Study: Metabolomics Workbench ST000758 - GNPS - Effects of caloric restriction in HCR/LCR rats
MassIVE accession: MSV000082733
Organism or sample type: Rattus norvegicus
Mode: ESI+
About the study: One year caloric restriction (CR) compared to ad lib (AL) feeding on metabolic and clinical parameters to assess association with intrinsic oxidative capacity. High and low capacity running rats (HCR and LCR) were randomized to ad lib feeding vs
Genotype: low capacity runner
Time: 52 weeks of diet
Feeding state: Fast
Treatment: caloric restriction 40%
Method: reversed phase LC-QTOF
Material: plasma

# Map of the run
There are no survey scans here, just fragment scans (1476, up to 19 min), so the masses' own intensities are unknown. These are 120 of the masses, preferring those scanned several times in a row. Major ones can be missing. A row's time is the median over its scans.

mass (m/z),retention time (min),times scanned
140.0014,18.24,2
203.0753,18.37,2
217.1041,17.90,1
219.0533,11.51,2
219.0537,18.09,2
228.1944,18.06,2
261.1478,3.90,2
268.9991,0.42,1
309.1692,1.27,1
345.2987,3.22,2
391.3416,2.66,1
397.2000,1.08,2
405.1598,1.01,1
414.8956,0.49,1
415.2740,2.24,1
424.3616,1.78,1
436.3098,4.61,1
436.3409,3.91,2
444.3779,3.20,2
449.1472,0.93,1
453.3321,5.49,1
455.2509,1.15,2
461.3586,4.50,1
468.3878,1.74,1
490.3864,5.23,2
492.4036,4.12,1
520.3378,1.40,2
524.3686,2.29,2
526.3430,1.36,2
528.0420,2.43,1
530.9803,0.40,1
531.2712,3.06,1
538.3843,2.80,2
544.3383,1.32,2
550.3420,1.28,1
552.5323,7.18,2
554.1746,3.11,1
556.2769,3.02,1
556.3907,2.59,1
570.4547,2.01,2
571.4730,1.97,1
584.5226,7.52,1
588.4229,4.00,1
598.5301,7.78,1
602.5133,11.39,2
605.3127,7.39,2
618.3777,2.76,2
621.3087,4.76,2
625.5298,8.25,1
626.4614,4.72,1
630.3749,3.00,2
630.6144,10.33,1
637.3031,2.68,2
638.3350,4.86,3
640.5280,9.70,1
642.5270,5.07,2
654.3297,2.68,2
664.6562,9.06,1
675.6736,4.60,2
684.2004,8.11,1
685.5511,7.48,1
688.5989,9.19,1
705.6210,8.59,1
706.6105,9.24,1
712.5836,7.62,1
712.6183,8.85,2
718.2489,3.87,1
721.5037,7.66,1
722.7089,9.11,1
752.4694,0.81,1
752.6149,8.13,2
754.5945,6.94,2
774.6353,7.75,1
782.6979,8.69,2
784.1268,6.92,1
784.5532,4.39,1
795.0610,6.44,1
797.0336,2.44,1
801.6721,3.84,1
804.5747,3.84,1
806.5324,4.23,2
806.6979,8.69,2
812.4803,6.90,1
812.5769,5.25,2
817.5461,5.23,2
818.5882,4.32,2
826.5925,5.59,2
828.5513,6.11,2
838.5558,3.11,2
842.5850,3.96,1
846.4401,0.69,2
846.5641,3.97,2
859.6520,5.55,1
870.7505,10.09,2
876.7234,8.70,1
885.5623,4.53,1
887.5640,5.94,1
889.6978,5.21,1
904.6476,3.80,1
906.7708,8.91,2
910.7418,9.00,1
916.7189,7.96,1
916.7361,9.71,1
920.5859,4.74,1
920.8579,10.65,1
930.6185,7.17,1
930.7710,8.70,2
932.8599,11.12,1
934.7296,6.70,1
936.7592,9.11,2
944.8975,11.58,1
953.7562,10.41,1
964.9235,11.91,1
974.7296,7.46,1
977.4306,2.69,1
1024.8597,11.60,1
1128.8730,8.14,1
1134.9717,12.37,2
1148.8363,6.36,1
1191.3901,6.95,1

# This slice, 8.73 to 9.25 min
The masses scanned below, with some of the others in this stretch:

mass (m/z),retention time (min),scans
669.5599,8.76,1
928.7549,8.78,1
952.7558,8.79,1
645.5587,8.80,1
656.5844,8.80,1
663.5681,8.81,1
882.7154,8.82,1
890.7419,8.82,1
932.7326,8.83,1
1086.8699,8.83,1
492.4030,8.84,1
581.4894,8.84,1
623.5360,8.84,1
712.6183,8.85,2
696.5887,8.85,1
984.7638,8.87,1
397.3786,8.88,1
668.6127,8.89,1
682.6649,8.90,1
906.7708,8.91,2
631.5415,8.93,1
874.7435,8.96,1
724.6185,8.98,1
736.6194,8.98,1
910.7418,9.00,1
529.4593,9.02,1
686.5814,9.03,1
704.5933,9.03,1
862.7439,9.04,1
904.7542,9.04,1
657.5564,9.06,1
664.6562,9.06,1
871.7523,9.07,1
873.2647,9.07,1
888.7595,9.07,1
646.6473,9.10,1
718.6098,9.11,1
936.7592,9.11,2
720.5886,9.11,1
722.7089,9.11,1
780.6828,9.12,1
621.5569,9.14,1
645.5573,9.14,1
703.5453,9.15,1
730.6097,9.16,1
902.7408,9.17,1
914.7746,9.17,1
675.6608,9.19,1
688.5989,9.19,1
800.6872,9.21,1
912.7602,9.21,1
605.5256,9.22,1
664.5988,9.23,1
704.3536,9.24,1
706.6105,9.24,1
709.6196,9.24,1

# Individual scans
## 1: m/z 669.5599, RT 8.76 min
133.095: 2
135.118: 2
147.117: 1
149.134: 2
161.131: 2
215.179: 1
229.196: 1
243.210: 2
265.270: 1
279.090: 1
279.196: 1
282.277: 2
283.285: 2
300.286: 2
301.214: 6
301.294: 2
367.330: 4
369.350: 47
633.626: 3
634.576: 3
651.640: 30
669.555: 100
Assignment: Ion formula probably C47H73O2+. This scan alone may not settle the call.
Ranked candidates for C47H72O2 [M+H]+: 0.14 CC(C=CC1=C(C)CCCC1(C)C)=CC=CC(C)=CC(=O)OC1CCC2(C)C(=CCC3C2CCC2(C)C(C(C)CCCC(C)C)CCC32)C1 | 0.06 CC(C=CC1=C(C)CCCC1(C)C)=CC=CC(C)=CC(=O)OC1CCC2(C)C(=CCC3C4CC(C(C)CCCC(C)C)CC4(C)CCC32)C1 | 0.80 not listed

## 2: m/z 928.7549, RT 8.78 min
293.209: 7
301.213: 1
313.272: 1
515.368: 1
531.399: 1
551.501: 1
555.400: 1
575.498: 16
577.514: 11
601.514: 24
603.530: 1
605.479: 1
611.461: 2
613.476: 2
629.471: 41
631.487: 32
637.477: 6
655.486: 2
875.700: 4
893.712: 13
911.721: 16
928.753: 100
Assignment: Ion formula probably C57H102NO8+. This scan alone may not settle the call.

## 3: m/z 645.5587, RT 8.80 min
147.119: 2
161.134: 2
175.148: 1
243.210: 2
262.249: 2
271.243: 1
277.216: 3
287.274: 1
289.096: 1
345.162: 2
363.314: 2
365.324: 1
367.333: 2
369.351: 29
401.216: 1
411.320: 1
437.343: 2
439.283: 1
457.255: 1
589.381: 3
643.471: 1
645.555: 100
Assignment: Likely the lipid CE 18:4 (C45H72O2, [M+H]+).

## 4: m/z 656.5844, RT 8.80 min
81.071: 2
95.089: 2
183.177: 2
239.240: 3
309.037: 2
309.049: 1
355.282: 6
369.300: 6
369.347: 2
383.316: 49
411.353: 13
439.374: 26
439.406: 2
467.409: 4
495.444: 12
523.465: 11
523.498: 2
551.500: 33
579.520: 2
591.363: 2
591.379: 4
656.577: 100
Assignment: Likely formula C39H74O6 ([M+NH4]+, ion C39H78NO6+). Class: Glycerolipids.

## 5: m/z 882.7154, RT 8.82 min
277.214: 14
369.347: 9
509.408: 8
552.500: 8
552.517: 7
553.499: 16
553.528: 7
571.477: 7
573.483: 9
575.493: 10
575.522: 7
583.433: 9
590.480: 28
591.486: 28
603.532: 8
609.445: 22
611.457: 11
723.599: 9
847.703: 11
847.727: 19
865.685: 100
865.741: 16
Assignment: Assigned ions: 865.685 C55H93O7+, 590.480 C36H64NO5+, 553.499 C38H65O2+. Ion formula probably C55H96NO7+.

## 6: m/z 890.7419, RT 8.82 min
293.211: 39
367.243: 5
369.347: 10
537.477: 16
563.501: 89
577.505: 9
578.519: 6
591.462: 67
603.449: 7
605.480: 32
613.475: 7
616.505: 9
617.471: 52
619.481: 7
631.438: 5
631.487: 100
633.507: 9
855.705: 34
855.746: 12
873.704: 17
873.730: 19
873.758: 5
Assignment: Neutral losses: H2O + NH3 to 855.705. Ion formula probably C54H100NO8+.

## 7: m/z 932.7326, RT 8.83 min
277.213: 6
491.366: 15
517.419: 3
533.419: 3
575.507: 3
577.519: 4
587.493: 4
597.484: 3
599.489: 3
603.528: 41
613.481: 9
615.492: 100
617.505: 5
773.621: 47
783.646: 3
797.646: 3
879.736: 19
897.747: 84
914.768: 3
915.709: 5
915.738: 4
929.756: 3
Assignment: Ion formula probably C57H99NNaO7+. Another ion of the same compound would help confirm this.

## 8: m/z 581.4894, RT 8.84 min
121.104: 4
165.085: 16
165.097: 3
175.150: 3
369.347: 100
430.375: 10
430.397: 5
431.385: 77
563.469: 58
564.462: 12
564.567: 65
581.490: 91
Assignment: Likely formula C37H66O3 ([M+Na]+, ion C37H66NaO3+). Another ion of the same compound would help confirm this.

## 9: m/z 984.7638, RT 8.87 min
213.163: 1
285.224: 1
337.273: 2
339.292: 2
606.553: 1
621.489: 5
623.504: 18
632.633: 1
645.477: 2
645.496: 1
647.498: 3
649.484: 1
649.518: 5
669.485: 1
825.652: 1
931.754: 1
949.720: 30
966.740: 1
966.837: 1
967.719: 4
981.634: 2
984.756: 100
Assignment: Ion formula probably C63H102NO7+.

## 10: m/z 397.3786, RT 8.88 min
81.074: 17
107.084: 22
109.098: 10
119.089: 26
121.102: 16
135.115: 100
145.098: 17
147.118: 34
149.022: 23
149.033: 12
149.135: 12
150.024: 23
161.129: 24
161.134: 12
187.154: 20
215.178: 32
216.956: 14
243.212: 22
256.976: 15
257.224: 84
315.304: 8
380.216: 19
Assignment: Ion formula probably C29H49+. Possibly formed in the source.

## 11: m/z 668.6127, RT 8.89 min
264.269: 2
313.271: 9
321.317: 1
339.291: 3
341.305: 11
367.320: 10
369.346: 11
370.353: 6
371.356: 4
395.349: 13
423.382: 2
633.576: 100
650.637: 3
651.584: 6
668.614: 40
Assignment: Neutral losses: H2O + NH3 to 633.576. Ion formula probably C41H82NO5+. This scan alone may not settle the call.

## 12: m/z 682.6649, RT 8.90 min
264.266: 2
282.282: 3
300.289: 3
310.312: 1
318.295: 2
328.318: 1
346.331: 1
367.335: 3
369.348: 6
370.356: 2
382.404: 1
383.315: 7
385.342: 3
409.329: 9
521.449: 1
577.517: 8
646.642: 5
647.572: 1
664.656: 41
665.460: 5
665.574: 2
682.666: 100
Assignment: Neutral losses: H2O to 664.656. Ion formula probably C43H88NO4+. This scan alone may not settle the call.

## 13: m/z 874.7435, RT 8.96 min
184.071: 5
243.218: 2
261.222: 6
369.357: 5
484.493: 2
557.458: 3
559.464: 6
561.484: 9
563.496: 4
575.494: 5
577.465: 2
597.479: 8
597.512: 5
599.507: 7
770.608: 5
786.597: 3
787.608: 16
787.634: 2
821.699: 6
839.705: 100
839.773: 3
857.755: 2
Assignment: Neutral losses: H2O + NH3 to 839.705. Peaks explained: 599.507 C39H67O4+, 561.484 C36H65O4+. Ion formula probably C54H100NO7+.

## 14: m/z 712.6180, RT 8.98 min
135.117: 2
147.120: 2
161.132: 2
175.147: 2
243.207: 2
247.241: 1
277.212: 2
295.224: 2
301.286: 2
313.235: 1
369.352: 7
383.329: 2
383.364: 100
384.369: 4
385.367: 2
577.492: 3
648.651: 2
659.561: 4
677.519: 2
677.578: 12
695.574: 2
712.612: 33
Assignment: Fragments: 383.364 C28H47+, 369.352 C27H45+. Ion formula probably C46H82NO4+.

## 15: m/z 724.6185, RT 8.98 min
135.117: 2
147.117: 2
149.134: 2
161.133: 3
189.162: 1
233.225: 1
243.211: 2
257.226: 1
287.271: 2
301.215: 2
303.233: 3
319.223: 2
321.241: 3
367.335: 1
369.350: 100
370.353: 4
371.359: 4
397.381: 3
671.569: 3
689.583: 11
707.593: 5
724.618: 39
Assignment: Neutral losses: H2O + NH3 to 689.583. Tentatively the lipid CE 20:3;O2 (C47H78O4, [M+NH4]+).

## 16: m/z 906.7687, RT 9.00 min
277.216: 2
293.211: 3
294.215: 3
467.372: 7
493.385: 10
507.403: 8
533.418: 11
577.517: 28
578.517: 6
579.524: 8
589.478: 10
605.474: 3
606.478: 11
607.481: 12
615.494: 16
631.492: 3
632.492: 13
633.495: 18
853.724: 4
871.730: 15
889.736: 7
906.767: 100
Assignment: Ion formula probably C55H104NO8+.

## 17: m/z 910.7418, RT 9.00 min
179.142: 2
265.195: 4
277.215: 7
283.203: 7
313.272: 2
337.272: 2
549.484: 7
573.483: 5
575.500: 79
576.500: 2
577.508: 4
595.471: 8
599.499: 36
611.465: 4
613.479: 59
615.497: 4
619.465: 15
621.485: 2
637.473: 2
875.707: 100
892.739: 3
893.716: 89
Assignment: Neutral losses: NH3 to 893.716, H2O + NH3 to 875.707. Fragments: 893.716 C57H97O7+, 875.707 C57H95O6+, 575.500 C37H67O4+. Likely formula C57H96O7 ([M+NH4]+, ion C57H100NO7+). Class: Glycerolipids.

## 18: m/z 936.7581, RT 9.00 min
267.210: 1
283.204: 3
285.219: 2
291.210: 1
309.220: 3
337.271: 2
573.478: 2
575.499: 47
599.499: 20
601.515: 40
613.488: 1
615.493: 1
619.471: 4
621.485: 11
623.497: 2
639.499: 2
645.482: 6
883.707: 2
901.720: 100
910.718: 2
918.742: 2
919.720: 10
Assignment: Neutral losses: H2O + NH3 to 901.720. Ion formula probably C59H102NO7+.

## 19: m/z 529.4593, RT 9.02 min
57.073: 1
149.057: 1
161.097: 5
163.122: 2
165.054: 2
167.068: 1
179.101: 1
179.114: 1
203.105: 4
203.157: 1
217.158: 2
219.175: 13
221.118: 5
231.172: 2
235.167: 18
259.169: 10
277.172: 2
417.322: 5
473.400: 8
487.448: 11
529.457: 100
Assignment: Neutral losses: C4H8 to 473.400. Ion formula probably C35H61O3+.
Ranked candidates for C35H60O3 [M+H]+: 0.12 CCCCCCCCCCCCCCCCCCOC(=O)C=Cc1cc(C(C)(C)C)c(O)c(C(C)(C)C)c1 | 0.88 not listed

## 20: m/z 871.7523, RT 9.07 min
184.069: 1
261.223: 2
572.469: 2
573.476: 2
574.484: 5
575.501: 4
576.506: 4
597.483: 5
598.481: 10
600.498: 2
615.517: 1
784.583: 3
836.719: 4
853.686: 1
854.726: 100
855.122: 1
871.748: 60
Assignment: Neutral losses: NH3 to 854.726. Ion formula probably C55H100NO6+. What was isolated is the M+1 isotope of that ion.

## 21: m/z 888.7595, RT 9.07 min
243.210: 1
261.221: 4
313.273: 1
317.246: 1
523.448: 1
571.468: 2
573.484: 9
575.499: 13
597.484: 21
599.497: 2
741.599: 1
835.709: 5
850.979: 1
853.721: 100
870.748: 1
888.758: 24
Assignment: Ion formula C55H102NO7+; adduct and structure open.

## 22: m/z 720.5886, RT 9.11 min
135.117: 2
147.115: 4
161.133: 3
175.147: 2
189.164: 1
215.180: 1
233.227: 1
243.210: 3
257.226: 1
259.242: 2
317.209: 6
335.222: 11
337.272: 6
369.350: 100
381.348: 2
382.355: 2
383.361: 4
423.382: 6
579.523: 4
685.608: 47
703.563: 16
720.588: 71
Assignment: Neutral losses: NH3 to 703.563. Assigned ions: 703.563 C47H75O4+, 369.350 C27H45+, 335.222 C20H31O4+. [M+NH4]+ of C47H74O4, probably CCCCCC(O)C=CC1C(=O)C=CC1CC=CCCCC(=O)OC1CCC2(C)C(=CCC3C2CCC2(C)C(C(C)CCCC(C)C)CCC32)C1.
Ranked candidates for C47H74O4 [M+NH4]+: 0.75 CCCCCC(O)C=CC1C(=O)C=CC1CC=CCCCC(=O)OC1CCC2(C)C(=CCC3C2CCC2(C)C(C(C)CCCC(C)C)CCC32)C1 | 0.25 not listed

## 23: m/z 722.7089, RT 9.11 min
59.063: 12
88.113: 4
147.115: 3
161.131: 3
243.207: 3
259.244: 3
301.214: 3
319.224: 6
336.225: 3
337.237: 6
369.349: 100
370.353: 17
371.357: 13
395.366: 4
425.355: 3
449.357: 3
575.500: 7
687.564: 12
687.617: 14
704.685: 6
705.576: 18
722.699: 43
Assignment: Ranked ion formulas (unconfirmed): C50H92NO+ 0.15. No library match.

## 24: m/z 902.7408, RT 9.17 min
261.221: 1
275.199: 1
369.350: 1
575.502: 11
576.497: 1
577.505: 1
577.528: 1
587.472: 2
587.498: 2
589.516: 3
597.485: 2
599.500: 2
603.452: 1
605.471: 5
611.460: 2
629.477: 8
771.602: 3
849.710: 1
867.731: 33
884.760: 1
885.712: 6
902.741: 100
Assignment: Ion formula C55H100NO8+; adduct and structure open. Class: Glycerolipids.

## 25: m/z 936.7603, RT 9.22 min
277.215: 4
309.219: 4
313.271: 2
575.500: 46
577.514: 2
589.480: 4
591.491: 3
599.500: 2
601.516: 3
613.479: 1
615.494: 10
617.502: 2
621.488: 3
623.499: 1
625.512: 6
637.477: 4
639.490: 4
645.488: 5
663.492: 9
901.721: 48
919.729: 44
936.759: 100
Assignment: Ion formula C57H103NNaO7+; adduct and structure open. Another ion of the same compound would help confirm this.

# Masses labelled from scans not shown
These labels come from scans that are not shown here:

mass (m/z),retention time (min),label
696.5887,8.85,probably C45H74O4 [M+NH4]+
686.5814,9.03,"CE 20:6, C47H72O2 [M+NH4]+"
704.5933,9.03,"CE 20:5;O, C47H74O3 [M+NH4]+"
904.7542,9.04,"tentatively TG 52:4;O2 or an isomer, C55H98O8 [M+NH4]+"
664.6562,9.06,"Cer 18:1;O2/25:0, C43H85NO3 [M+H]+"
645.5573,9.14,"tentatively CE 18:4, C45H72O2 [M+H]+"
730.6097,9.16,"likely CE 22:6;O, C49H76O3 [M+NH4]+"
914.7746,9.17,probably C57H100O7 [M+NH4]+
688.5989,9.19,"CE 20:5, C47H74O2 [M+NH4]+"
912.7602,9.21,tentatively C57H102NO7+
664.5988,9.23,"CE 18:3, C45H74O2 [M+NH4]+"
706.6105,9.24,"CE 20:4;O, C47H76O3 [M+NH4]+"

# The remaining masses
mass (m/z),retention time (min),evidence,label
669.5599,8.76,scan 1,tentatively C47H73O2+
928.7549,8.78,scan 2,tentatively C57H102NO8+
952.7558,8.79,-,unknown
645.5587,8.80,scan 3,"likely CE 18:4, C45H72O2 [M+H]+"
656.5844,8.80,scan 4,probably C39H74O6 [M+NH4]+
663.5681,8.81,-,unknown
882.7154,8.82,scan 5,tentatively C55H96NO7+
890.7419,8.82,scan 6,tentatively C54H100NO8+
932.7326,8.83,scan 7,tentatively C57H99NNaO7+
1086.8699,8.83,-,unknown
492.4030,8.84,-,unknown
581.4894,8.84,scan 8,probably C37H66O3 [M+Na]+
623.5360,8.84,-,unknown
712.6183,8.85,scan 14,tentatively C46H82NO4+
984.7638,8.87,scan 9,tentatively C63H102NO7+
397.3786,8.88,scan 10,tentatively C29H49+
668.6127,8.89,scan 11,tentatively C41H82NO5+
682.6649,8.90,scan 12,tentatively C43H88NO4+
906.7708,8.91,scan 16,tentatively C55H104NO8+
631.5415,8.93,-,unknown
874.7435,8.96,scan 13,tentatively C54H100NO7+
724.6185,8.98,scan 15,"tentatively CE 20:3;O2, C47H78O4 [M+NH4]+"
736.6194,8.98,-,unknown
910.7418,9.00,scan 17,probably C57H96O7 [M+NH4]+
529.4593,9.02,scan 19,tentatively C35H61O3+
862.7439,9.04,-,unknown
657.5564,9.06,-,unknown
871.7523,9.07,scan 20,perhaps an isotope peak of C55H100NO6+
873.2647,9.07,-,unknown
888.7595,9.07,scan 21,probably C55H102NO7+
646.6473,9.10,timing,probably [M+H-H2O]+ of the molecule that gives 664.6562 (Cer 18:1;O2/25:0)
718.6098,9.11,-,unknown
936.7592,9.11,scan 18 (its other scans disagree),tentatively C59H102NO7+
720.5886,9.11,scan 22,"likely CCCCCC(O)C=CC1C(=O)C=CC1CC=CCCCC(=O)OC1CCC2(C)C(=CCC3C2CCC2(C)C(C(C)CCCC(C)C)CCC32)C1, C47H74O4 [M+NH4]+"
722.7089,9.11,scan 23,unknown
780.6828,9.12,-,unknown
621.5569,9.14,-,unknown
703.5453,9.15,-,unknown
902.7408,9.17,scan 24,C55H100NO8+
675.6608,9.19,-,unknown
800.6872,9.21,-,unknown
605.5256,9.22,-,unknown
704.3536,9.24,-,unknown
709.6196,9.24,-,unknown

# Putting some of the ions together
- At 9.06 min, 2 masses probably come from one molecule, Cer 18:1;O2/25:0 (C43H85NO3): 664.6562 [M+H]+ and 646.6473 [M+H-H2O]+.